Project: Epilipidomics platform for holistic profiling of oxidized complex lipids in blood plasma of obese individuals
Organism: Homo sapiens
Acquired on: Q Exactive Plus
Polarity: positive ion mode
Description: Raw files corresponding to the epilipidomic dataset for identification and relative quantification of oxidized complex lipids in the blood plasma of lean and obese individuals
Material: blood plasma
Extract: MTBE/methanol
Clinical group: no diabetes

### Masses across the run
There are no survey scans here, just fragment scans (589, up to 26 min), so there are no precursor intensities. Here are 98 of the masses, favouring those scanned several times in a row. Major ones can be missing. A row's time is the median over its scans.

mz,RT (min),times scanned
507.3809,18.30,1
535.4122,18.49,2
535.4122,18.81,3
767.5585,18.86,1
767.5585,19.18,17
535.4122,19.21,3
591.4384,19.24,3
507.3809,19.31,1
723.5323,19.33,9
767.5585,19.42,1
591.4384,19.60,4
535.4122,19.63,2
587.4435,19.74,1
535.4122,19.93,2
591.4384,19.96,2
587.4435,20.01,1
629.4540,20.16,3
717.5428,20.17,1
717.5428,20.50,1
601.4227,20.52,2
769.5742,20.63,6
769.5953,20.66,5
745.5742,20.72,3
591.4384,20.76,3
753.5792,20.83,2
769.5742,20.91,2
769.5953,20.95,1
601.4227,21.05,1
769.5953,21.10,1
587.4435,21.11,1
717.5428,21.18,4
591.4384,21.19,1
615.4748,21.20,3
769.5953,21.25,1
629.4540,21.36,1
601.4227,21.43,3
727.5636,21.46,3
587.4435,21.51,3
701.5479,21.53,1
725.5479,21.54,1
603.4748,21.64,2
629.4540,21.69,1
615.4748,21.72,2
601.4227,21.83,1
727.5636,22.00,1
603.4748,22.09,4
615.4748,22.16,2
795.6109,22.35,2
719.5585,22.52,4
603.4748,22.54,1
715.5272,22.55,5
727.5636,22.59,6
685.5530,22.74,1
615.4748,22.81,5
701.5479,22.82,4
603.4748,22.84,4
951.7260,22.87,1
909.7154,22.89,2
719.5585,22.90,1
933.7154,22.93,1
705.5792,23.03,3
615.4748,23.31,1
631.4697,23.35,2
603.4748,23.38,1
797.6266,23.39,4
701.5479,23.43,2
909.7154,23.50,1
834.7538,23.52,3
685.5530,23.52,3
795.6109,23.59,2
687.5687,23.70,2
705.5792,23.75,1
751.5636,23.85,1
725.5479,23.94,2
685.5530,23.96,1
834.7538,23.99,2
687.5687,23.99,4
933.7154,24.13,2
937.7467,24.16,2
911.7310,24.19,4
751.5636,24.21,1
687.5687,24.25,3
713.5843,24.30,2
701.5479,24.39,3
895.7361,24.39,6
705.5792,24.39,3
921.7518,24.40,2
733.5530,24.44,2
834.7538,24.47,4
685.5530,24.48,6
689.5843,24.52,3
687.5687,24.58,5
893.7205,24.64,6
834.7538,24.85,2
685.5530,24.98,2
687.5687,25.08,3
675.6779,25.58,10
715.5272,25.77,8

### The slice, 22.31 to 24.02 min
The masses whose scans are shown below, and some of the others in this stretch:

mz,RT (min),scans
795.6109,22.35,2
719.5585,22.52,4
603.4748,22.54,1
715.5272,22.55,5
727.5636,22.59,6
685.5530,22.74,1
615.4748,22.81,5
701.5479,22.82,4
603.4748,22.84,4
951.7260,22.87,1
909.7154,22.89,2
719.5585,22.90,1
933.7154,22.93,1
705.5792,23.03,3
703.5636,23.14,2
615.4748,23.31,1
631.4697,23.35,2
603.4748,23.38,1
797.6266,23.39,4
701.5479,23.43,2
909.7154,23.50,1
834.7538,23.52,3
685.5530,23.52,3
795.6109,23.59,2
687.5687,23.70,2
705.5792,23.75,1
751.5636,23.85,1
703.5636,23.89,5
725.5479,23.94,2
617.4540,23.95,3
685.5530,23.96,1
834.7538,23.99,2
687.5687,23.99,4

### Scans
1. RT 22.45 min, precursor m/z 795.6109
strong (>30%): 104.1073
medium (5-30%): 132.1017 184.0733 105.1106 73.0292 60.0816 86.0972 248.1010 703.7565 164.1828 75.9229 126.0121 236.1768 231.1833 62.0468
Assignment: Low-mass fragments fit 104.1073 C5H14NO+, 86.0972 C5H12N+. Possible markers: 104.1073 (choline). No confident formula. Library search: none.

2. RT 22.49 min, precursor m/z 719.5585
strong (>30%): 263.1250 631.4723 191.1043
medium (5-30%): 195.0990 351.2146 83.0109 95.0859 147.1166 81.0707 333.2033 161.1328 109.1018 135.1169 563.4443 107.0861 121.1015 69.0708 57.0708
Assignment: Tentative composition C45H76NaO5+.
Assigned peaks:
- 631.4723: C40H64NaO4+
- 563.4443: C36H60NaO3+
- 195.0990: C9H16NaO3+
- 191.1043: C10H16NaO2+
- 161.1328: C12H17+
- 147.1166: C11H15+
- 135.1169: C10H15+
- 121.1015: C9H13+
- 109.1018: C8H13+
- 107.0861: C8H11+
- 95.0859: C7H11+
- 83.0109: C2H4NaO2+
- 81.0707: C6H9+
- 69.0708: C5H9+
- 57.0708: C4H9+

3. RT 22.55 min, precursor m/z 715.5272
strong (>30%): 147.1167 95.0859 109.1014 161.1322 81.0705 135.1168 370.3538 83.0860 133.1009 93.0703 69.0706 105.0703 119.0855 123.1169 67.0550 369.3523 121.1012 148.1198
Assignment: Low-mass fragments fit 123.1169 C9H15+, 109.1014 C8H13+, 105.0703 C8H9+, 95.0859 C7H11+, 93.0703 C7H9+, 83.0860 C6H11+, 81.0705 C6H9+, 69.0706 C5H9+. No confident formula. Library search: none.

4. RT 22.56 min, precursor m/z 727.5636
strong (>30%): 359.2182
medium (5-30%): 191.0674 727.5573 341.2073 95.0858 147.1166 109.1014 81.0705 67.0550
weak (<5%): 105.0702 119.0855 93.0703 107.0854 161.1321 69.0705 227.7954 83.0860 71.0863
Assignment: Low-mass fragments fit 109.1014 C8H13+, 95.0858 C7H11+, 81.0705 C6H9+, 67.0550 C5H7+. No confident formula. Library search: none.

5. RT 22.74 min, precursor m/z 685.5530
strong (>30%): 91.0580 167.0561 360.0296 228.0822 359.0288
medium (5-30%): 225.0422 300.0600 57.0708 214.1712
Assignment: Tentative composition C45H74NaO3+. Another ion of the same compound would help confirm this.

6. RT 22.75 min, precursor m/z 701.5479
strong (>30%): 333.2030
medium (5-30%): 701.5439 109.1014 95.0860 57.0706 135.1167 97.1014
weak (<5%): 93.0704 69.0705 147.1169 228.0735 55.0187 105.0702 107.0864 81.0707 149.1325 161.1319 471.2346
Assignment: Tentative composition C45H74NaO4+.

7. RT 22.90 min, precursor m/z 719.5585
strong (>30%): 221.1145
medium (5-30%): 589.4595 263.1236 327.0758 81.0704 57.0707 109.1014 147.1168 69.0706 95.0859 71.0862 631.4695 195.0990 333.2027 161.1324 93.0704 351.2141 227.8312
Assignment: Low-mass fragments fit 109.1014 C8H13+, 95.0859 C7H11+, 93.0704 C7H9+, 81.0704 C6H9+, 71.0862 C5H11+, 69.0706 C5H9+. No confident formula. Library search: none.

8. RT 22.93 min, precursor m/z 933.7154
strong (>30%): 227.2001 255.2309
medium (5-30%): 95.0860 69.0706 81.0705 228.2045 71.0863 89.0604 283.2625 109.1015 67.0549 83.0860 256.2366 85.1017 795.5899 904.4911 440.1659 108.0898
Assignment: Tentative composition C57H98NaO8+. The call may need more than this one scan.

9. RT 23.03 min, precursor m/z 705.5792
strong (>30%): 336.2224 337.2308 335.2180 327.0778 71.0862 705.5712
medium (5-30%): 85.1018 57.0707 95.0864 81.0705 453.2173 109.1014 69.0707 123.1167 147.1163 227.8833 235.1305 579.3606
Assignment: Low-mass fragments fit 109.1014 C8H13+, 95.0864 C7H11+, 85.1018 C6H13+, 81.0705 C6H9+, 71.0862 C5H11+. No confident formula. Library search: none.

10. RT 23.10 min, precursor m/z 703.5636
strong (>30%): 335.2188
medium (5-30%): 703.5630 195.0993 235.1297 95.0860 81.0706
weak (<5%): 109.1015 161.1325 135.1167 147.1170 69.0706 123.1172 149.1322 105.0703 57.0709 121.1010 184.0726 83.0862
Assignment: Tentative composition C45H76NaO4+.

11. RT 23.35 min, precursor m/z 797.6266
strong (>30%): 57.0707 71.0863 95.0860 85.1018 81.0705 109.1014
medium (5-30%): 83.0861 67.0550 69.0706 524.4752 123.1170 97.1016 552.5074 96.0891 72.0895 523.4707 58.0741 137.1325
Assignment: Low-mass fragments fit 123.1170 C9H15+, 109.1014 C8H13+, 97.1016 C7H13+, 95.0860 C7H11+, 85.1018 C6H13+, 83.0861 C6H11+, 81.0705 C6H9+, 71.0863 C5H11+. No confident formula. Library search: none.

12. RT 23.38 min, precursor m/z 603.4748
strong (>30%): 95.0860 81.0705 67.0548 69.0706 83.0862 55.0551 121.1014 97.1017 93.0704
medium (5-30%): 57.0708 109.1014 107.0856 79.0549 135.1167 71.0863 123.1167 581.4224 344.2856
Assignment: Tentative formulas, best first: C34H68O6P+ 0.63. The first would be C34H67O6P as [M+H]+. If C34H68O6P+: fragment formulas: 135.1167 C10H15+, 123.1167 C9H15+, 121.1014 C9H13+, 109.1014 C8H13+, 107.0856 C8H11+, 97.1017 C7H13+, 95.0860 C7H11+, 93.0704 C7H9+, 83.0862 C6H11+, 81.0705 C6H9+, 79.0549 C6H7+, 71.0863 C5H11+, 69.0706 C5H9+, 67.0548 C5H7+, 57.0708 C4H9+, 55.0551 C4H7+. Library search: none.

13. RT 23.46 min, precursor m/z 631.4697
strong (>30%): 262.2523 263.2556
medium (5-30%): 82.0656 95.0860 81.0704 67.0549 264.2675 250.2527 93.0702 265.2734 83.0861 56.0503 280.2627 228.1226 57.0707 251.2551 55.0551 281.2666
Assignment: Low-mass fragments fit 95.0860 C7H11+, 93.0702 C7H9+, 83.0861 C6H11+, 82.0656 C5H8N+, 81.0704 C6H9+, 67.0549 C5H7+. No confident formula. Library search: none.

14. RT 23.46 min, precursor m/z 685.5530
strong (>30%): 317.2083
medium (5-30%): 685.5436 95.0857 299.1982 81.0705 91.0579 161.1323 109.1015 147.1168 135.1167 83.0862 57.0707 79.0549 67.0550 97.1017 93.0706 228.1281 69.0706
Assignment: Tentative composition C45H74NaO3+.

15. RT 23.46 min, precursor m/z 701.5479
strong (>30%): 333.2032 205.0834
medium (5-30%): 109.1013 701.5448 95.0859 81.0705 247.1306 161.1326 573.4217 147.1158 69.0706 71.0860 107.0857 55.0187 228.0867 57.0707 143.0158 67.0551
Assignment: Tentative composition C45H74NaO4+.

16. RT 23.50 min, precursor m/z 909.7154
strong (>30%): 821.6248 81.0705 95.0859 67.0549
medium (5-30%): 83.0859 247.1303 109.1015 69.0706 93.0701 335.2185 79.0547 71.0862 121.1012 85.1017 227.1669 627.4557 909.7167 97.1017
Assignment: Tentative composition C55H98NaO8+.
Assigned peaks:
- 909.7167: precursor
- 121.1012: C9H13+
- 109.1015: C8H13+
- 97.1017: C7H13+
- 95.0859: C7H11+
- 93.0701: C7H9+
- 85.1017: C6H13+
- 83.0859: C6H11+
- 81.0705: C6H9+
- 79.0547: C6H7+
- 71.0862: C5H11+
- 69.0706: C5H9+
- 67.0549: C5H7+

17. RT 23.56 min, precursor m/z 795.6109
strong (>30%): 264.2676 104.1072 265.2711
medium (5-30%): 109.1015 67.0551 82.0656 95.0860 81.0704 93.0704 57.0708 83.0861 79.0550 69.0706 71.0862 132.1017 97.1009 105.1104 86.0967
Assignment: Low-mass fragments fit 109.1015 C8H13+, 104.1072 C5H14NO+, 95.0860 C7H11+, 93.0704 C7H9+, 86.0967 C5H12N+, 83.0861 C6H11+, 82.0656 C5H8N+, 81.0704 C6H9+, 79.0550 C6H7+, 71.0862 C5H11+, 69.0706 C5H9+. Possible markers: 104.1072 (choline). No confident formula. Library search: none.

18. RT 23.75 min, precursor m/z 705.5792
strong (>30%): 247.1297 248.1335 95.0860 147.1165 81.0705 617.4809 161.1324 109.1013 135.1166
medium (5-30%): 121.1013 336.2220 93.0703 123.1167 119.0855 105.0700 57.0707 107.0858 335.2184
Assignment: Low-mass fragments fit 121.1013 C9H13+, 119.0855 C9H11+, 109.1013 C8H13+, 107.0858 C8H11+, 105.0700 C8H9+, 95.0860 C7H11+, 93.0703 C7H9+, 81.0705 C6H9+. No confident formula. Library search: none.

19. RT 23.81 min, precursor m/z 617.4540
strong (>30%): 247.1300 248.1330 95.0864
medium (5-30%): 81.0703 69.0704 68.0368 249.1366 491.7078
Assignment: Low-mass fragments fit 95.0864 C7H11+, 81.0703 C6H9+, 69.0704 C5H9+. No confident formula. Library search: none.

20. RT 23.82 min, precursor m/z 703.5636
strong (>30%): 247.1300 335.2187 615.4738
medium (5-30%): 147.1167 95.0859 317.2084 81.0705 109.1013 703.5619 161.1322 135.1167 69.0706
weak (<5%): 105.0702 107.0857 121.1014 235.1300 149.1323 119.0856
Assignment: Tentative composition C45H76NaO4+.

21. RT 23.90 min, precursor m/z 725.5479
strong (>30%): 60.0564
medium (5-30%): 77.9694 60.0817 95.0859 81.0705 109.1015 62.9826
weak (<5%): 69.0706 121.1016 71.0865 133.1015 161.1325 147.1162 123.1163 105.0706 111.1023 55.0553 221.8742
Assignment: Low-mass fragments fit 109.1015 C8H13+, 95.0859 C7H11+, 81.0705 C6H9+. No confident formula. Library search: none.

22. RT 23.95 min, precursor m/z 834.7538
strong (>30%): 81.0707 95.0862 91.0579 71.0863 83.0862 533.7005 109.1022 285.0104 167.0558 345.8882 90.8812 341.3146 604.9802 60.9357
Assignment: Tentative composition C52H100NO6+.
Assigned peaks:
- 167.0558: C5H11O6+
- 109.1022: C8H13+
- 95.0862: C7H11+
- 83.0862: C6H11+
- 81.0707: C6H9+
- 71.0863: C5H11+

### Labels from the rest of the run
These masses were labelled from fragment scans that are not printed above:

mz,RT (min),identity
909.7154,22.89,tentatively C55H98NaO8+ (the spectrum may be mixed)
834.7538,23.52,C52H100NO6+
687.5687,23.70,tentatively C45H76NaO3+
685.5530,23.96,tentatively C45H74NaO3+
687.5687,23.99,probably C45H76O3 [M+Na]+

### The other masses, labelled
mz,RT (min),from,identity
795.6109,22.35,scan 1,unknown
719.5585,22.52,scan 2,tentatively C45H76NaO5+
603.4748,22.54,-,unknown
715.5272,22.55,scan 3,unknown
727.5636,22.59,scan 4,unknown
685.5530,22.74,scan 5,tentatively C45H74NaO3+
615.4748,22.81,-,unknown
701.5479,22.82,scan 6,tentatively C45H74NaO4+
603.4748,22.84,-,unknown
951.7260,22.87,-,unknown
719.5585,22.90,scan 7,unknown
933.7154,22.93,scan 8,tentatively C57H98NaO8+
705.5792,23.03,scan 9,unknown
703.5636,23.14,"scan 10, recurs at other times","tentatively C45H76NaO4+ (perhaps background, or a peak's tail)"
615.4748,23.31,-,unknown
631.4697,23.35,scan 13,unknown
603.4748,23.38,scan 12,unknown
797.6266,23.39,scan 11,unknown
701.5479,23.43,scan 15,tentatively C45H74NaO4+
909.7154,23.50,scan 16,tentatively C55H98NaO8+
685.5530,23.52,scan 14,tentatively C45H74NaO3+
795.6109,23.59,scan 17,unknown
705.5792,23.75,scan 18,unknown
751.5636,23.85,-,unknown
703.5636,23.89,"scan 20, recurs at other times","tentatively C45H76NaO4+ (perhaps background, or a peak's tail)"
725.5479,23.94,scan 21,unknown
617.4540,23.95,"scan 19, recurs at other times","unknown (perhaps background, or a peak's tail)"
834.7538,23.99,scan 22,tentatively C52H100NO6+